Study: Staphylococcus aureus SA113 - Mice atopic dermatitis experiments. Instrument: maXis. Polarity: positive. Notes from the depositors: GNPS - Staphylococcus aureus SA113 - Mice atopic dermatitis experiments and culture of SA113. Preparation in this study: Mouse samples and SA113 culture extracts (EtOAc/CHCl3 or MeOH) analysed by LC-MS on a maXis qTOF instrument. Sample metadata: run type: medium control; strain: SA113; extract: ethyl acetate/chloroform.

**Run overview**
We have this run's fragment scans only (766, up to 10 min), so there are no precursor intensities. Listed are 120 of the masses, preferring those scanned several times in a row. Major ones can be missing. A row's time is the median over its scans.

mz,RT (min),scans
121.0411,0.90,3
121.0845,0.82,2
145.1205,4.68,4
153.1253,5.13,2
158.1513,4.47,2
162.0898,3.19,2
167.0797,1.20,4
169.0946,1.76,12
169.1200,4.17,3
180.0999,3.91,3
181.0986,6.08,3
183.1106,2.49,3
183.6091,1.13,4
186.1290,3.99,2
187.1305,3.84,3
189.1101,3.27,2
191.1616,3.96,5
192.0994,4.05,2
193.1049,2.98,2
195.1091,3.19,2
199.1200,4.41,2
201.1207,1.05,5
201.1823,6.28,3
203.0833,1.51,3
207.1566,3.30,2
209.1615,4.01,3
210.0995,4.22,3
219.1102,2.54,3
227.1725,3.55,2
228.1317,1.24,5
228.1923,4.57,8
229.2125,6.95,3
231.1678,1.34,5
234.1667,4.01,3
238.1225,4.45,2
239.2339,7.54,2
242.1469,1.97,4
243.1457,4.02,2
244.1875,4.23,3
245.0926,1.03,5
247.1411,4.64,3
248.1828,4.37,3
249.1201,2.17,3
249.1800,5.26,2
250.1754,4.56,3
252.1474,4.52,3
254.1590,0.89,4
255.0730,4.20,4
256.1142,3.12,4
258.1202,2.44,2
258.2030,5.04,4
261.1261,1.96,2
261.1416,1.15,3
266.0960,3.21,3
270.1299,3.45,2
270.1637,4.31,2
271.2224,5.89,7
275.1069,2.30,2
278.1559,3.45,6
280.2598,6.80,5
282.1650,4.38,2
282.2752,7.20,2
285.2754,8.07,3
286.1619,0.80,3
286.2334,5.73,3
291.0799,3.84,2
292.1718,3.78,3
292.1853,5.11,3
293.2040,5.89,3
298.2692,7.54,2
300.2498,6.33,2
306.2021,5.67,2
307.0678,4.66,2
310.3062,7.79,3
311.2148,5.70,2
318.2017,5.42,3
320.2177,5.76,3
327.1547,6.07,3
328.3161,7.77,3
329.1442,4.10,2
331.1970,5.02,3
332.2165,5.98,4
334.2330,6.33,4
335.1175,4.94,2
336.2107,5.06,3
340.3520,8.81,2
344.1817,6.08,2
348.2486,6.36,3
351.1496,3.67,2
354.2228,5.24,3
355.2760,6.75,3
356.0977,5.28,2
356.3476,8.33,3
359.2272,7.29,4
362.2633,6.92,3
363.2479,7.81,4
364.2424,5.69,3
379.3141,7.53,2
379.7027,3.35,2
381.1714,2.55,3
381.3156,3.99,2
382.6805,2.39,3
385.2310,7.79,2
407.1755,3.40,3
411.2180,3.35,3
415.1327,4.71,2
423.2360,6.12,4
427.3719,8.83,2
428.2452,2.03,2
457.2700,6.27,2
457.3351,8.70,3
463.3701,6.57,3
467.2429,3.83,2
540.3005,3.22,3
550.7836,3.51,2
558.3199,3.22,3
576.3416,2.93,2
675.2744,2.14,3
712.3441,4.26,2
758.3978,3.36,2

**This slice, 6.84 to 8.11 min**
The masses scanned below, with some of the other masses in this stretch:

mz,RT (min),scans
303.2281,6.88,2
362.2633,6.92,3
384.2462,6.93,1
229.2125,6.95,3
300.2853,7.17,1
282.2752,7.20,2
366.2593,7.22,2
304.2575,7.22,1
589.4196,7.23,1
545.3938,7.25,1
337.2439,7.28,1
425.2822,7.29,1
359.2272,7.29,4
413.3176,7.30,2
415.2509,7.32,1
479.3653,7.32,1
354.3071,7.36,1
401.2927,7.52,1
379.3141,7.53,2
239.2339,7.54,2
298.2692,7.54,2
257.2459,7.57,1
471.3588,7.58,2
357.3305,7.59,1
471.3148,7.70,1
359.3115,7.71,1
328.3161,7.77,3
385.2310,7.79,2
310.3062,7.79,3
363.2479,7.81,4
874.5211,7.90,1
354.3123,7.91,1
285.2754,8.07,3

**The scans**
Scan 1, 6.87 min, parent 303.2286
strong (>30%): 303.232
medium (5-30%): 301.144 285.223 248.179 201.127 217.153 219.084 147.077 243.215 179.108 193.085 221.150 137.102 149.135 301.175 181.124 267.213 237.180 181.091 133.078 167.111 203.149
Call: Ion formula probably C20H31O2+.

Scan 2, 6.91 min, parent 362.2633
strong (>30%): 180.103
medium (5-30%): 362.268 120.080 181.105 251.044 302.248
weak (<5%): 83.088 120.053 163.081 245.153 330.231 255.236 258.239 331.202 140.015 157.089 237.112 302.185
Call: [M+H]+ of C22H35NO3; a weak lead is methyl (2S)-2-(dodecanoylamino)-3-phenylpropanoate, CCCCCCCCCCCC(=O)NC(Cc1ccccc1)C(=O)OC or something close to it. Estimated probability 0.55.
Assigned peaks:
362.268 precursor
302.248 C20H32NO+
180.103 C10H14NO2+
120.080 C8H10N+

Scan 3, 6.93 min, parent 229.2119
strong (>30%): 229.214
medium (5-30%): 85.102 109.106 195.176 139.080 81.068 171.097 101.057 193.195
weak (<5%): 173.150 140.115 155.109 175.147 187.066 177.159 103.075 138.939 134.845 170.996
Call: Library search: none. No formula scored well. Mass differences fit C4H8 to 173.150.

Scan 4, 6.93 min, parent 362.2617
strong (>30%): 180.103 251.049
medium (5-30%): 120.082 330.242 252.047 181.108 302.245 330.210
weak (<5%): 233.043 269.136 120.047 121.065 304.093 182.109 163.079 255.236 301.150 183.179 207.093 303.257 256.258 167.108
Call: [M+H]+ of C22H35NO3; a weak lead is methyl (2S)-2-(dodecanoylamino)-3-phenylpropanoate, CCCCCCCCCCCC(=O)NC(Cc1ccccc1)C(=O)OC or something close to it. Estimated probability 0.54.
Assigned peaks:
330.242 C21H32NO2+
180.103 C10H14NO2+
120.082 C8H10N+

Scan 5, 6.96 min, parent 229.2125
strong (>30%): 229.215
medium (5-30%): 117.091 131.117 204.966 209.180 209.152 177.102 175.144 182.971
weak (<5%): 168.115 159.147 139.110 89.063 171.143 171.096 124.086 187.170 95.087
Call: Ion formula probably C14H29O2+. This scan alone may not settle the call.

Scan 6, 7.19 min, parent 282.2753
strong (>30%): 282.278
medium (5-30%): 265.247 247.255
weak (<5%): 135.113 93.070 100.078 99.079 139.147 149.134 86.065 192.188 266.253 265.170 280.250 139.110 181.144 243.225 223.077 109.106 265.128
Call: Ion formula probably C18H36NO+. This scan alone may not settle the call.

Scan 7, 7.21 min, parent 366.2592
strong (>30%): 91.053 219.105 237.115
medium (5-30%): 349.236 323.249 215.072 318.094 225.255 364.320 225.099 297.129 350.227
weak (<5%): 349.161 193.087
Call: Ion formula probably C21H36NO4+. This scan alone may not settle the call. Estimated probability 0.83.
Assigned peaks:
349.236 C21H33O4+
91.053 C7H7+

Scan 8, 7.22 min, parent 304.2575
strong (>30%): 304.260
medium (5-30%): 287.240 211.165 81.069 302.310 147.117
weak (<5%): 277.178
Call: Ion formula C18H35NNaO+; adduct and structure open. This ion alone may not settle the call.

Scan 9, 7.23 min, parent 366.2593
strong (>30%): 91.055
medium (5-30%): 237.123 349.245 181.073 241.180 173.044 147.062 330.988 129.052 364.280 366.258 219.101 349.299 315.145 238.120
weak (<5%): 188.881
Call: Ion formula probably C21H36NO4+. This scan alone may not settle the call. Estimated probability 0.83.
Assigned peaks:
241.180 C14H25O3+
91.055 C7H7+

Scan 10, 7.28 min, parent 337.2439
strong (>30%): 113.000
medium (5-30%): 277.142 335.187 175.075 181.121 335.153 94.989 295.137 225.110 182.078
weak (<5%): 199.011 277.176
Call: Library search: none. Formula candidates: C19H33N2O3+ 0.14.

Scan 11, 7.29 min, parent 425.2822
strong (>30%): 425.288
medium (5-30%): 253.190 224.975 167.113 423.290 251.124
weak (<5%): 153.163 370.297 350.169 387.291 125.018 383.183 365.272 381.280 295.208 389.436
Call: Ion formula C22H42NaO6+; adduct and structure open. This ion alone may not settle the call.

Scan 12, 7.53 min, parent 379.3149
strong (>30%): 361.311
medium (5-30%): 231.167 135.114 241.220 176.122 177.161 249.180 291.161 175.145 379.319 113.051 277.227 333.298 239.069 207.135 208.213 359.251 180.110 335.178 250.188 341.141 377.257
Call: Ion formula probably C24H43O3+. This scan alone may not settle the call. Some main peaks are unassigned, so the spectrum may be mixed.

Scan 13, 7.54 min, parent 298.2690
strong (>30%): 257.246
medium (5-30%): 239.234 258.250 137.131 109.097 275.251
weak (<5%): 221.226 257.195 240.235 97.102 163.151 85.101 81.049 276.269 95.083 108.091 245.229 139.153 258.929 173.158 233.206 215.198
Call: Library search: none. Formula candidates: C18H36NO2+ 0.24.

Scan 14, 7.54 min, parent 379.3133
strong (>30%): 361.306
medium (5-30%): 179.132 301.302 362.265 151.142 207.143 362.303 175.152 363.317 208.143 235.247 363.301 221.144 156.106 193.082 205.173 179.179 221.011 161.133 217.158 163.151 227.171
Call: Ion formula probably C22H44NaO3+. This ion alone may not settle the call. Estimated probability 0.75.
Assigned peaks:
361.306 C22H42NaO2+
161.133 C12H17+

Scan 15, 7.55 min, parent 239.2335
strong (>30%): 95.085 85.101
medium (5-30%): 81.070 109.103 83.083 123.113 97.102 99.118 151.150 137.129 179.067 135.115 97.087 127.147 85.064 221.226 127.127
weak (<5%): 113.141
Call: Ion formula C16H31O+; adduct and structure open. Estimated probability 1.00.
Assigned peaks:
221.226 C16H29+
151.150 C11H19+
109.103 C8H13+
99.118 C7H15+
97.102 C7H13+
95.085 C7H11+
85.101 C6H13+
85.064 C5H9O+
81.070 C6H9+

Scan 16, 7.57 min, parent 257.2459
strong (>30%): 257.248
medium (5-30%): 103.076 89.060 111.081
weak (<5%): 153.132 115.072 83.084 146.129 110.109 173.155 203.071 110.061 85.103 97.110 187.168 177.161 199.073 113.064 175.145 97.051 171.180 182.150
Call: Ion C16H33O2+, likely [M+H]+ of C16H32O2; structure open. Estimated probability 0.91.
Ranked candidates for C16H32O2 [M+H]+:
Palmitic acid, CCCCCCCCCCCCCCCC(=O)O, p=0.26
Ethyl myristate, CCCCCCCCCCCCCC(=O)OCC, p=0.09
not listed, p=0.65
Assigned peaks:
257.248 precursor
173.155 C10H21O2+
111.081 C7H11O+
103.076 C5H11O2+
85.103 C6H13+
83.084 C6H11+

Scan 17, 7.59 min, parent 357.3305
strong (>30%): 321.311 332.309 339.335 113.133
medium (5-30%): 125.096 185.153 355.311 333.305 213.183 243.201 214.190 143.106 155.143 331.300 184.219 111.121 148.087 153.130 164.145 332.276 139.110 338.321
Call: Ion formula probably C22H45O3+. This scan alone may not settle the call. Some main peaks are unassigned, so the spectrum may be mixed.

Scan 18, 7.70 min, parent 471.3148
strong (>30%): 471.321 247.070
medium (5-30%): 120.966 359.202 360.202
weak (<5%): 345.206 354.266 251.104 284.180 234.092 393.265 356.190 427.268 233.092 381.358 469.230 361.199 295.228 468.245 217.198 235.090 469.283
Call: Ion C24H49NaO5P+, likely [M+Na]+ of C24H49O5P; structure open. Estimated probability 0.94.
Ranked candidates for C24H49O5P [M+Na]+:
bis(2-ethylhexyl) (2-ethyl-6-oxohexyl) phosphate, CCCCC(CC)COP(=O)(OCC(CC)CCCC)OCC(CC)CCCC=O, p=0.43
CCCCC(CC)COP(=O)(OCC(CC)CCCC)OCC(CC)CCC(C)=O (in silico), p=0.03
not listed, p=0.54
Assigned peaks:
471.321 precursor
247.070 C8H17NaO5P+

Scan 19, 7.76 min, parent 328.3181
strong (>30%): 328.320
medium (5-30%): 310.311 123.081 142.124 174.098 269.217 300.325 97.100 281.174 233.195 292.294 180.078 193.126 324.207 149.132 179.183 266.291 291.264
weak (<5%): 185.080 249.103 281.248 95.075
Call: Ion formula probably C20H42NO2+.

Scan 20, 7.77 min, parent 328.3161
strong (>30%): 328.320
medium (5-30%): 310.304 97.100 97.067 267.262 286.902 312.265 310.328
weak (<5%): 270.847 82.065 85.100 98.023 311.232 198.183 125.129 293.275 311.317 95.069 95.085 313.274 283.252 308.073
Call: Ion formula probably C20H42NO2+. This scan alone may not settle the call.

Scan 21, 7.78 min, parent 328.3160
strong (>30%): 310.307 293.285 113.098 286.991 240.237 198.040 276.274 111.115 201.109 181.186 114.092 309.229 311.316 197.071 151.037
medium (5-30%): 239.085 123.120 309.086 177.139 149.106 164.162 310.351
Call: Ion formula probably C20H42NO2+. This scan alone may not settle the call.

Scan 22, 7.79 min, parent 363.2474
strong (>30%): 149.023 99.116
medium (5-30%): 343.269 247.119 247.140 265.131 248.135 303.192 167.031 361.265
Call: Ion C22H35O4+, likely [M+H]+ of C22H34O4; structure open. Estimated probability 0.90. Likely class: Benzene and substituted derivatives. This scan alone may not settle the call.
Ranked candidates for C22H34O4 [M+H]+:
Diisoheptyl phthalate, CC(C)CCCCOC(=O)c1ccccc1C(=O)OCCCCC(C)C, p=0.19
Diheptyl phthalate, CCCCCCCOC(=O)c1ccccc1C(=O)OCCCCCCC, p=0.11
bis(4-methylhexyl) benzene-1,2-dicarboxylate, CCC(C)CCCOC(=O)c1ccccc1C(=O)OCCCC(C)CC, p=0.07
bis(4,4-dimethylpentyl) benzene-1,2-dicarboxylate, CC(C)(C)CCCOC(=O)c1ccccc1C(=O)OCCCC(C)(C)C, p=0.05
bis(2,4-dimethylpentan-3-yl) benzene-1,2-dicarboxylate, CC(C)C(OC(=O)c1ccccc1C(=O)OC(C(C)C)C(C)C)C(C)C, p=0.04
not listed, p=0.54
Assigned peaks:
149.023 C8H5O3+
99.116 C7H15+

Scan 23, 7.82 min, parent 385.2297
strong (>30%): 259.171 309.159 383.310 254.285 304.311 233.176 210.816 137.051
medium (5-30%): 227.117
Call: Comes out with scan 22, and the two masses fit one molecule, C22H34O4, as [M+H]+ there and [M+Na]+ here. That would make the ion C22H34NaO4+.

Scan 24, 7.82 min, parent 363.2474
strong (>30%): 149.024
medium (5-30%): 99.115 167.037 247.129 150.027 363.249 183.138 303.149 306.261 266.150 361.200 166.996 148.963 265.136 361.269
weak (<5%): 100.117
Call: Ion formula probably C22H35O4+. This scan alone may not settle the call. Estimated probability 0.73.
Ranked candidates for C22H34O4 [M+H]+:
Diisoheptyl phthalate, CC(C)CCCCOC(=O)c1ccccc1C(=O)OCCCCC(C)C, p=0.07
Diheptyl phthalate, CCCCCCCOC(=O)c1ccccc1C(=O)OCCCCCCC, p=0.03
not listed, p=0.90
Assigned peaks:
183.138 C11H19O2+
149.024 C8H5O3+
99.115 C7H15+

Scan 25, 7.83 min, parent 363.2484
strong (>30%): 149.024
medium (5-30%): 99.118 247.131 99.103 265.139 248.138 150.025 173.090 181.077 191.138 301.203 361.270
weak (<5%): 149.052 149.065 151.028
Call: Ion formula probably C22H35O4+. This scan alone may not settle the call. Estimated probability 0.72.
Ranked candidates for C22H34O4 [M+H]+:
Diisoheptyl phthalate, CC(C)CCCCOC(=O)c1ccccc1C(=O)OCCCCC(C)C, p=0.07
Diheptyl phthalate, CCCCCCCOC(=O)c1ccccc1C(=O)OCCCCCCC, p=0.03
not listed, p=0.90
Assigned peaks:
247.131 C15H19O3+
149.024 C8H5O3+
99.118 C7H15+

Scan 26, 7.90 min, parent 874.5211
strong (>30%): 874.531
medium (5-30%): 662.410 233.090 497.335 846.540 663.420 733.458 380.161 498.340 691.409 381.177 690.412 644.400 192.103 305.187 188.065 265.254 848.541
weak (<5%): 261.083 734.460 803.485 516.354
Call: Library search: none. No formula scored well. Mass differences fit CO to 846.540.

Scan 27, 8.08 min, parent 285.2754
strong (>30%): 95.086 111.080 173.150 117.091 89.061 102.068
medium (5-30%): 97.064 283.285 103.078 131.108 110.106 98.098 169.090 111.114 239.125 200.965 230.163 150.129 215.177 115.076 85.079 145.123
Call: Ion formula probably C18H37O2+. Estimated probability 0.59.
Ranked candidates for C18H36O2 [M+H]+:
stearic acid, CCCCCCCCCCCCCCCCCC(=O)O, p=0.22
not listed, p=0.78
Assigned peaks:
145.123 C8H17O2+
131.108 C7H15O2+
117.091 C6H13O2+
115.076 C6H11O2+
111.080 C7H11O+
97.064 C6H9O+
95.086 C7H11+

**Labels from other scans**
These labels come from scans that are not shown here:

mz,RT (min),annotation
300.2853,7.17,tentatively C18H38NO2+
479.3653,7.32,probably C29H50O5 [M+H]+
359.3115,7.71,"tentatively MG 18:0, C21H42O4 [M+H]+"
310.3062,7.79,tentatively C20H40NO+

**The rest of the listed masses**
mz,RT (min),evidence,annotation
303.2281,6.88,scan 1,tentatively C20H31O2+
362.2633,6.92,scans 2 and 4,"tentatively methyl (2S)-2-(dodecanoylamino)-3-phenylpropanoate or an isomer, C22H35NO3 [M+H]+"
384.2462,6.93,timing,probably [M+Na]+ of the molecule that gives 362.2633 (C22H35NO3)
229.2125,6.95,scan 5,tentatively C14H29O2+
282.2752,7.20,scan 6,tentatively C18H36NO+
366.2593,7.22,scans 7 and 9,tentatively C21H36NO4+
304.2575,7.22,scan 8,probably C18H35NNaO+
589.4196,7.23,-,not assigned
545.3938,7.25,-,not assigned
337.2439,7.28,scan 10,not assigned
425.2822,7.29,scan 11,probably C22H42NaO6+
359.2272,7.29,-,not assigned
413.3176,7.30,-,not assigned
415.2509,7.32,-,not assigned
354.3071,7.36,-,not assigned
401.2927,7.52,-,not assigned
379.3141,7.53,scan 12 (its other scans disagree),tentatively C24H43O3+ (the spectrum may be mixed)
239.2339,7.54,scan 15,C16H31O+
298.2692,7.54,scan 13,not assigned
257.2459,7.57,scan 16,probably C16H32O2 [M+H]+
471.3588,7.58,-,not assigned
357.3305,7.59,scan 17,tentatively C22H45O3+ (the spectrum may be mixed)
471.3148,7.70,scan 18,probably C24H49O5P [M+Na]+
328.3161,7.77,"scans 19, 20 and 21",tentatively C20H42NO2+
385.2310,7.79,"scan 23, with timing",probably [M+Na]+ of the molecule that gives 363.2479 (C22H34O4)
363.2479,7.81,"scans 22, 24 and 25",probably C22H34O4 [M+H]+
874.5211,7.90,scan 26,not assigned
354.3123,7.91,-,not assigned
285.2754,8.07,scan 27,tentatively C18H37O2+

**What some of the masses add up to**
- At 6.92 min, 2 masses probably come from one molecule, tentatively methyl (2S)-2-(dodecanoylamino)-3-phenylpropanoate or an isomer (C22H35NO3): 362.2633 [M+H]+ and 384.2462 [M+Na]+.
- At 7.81 min, 2 masses probably come from one molecule, C22H34O4: 363.2479 [M+H]+ and 385.2310 [M+Na]+.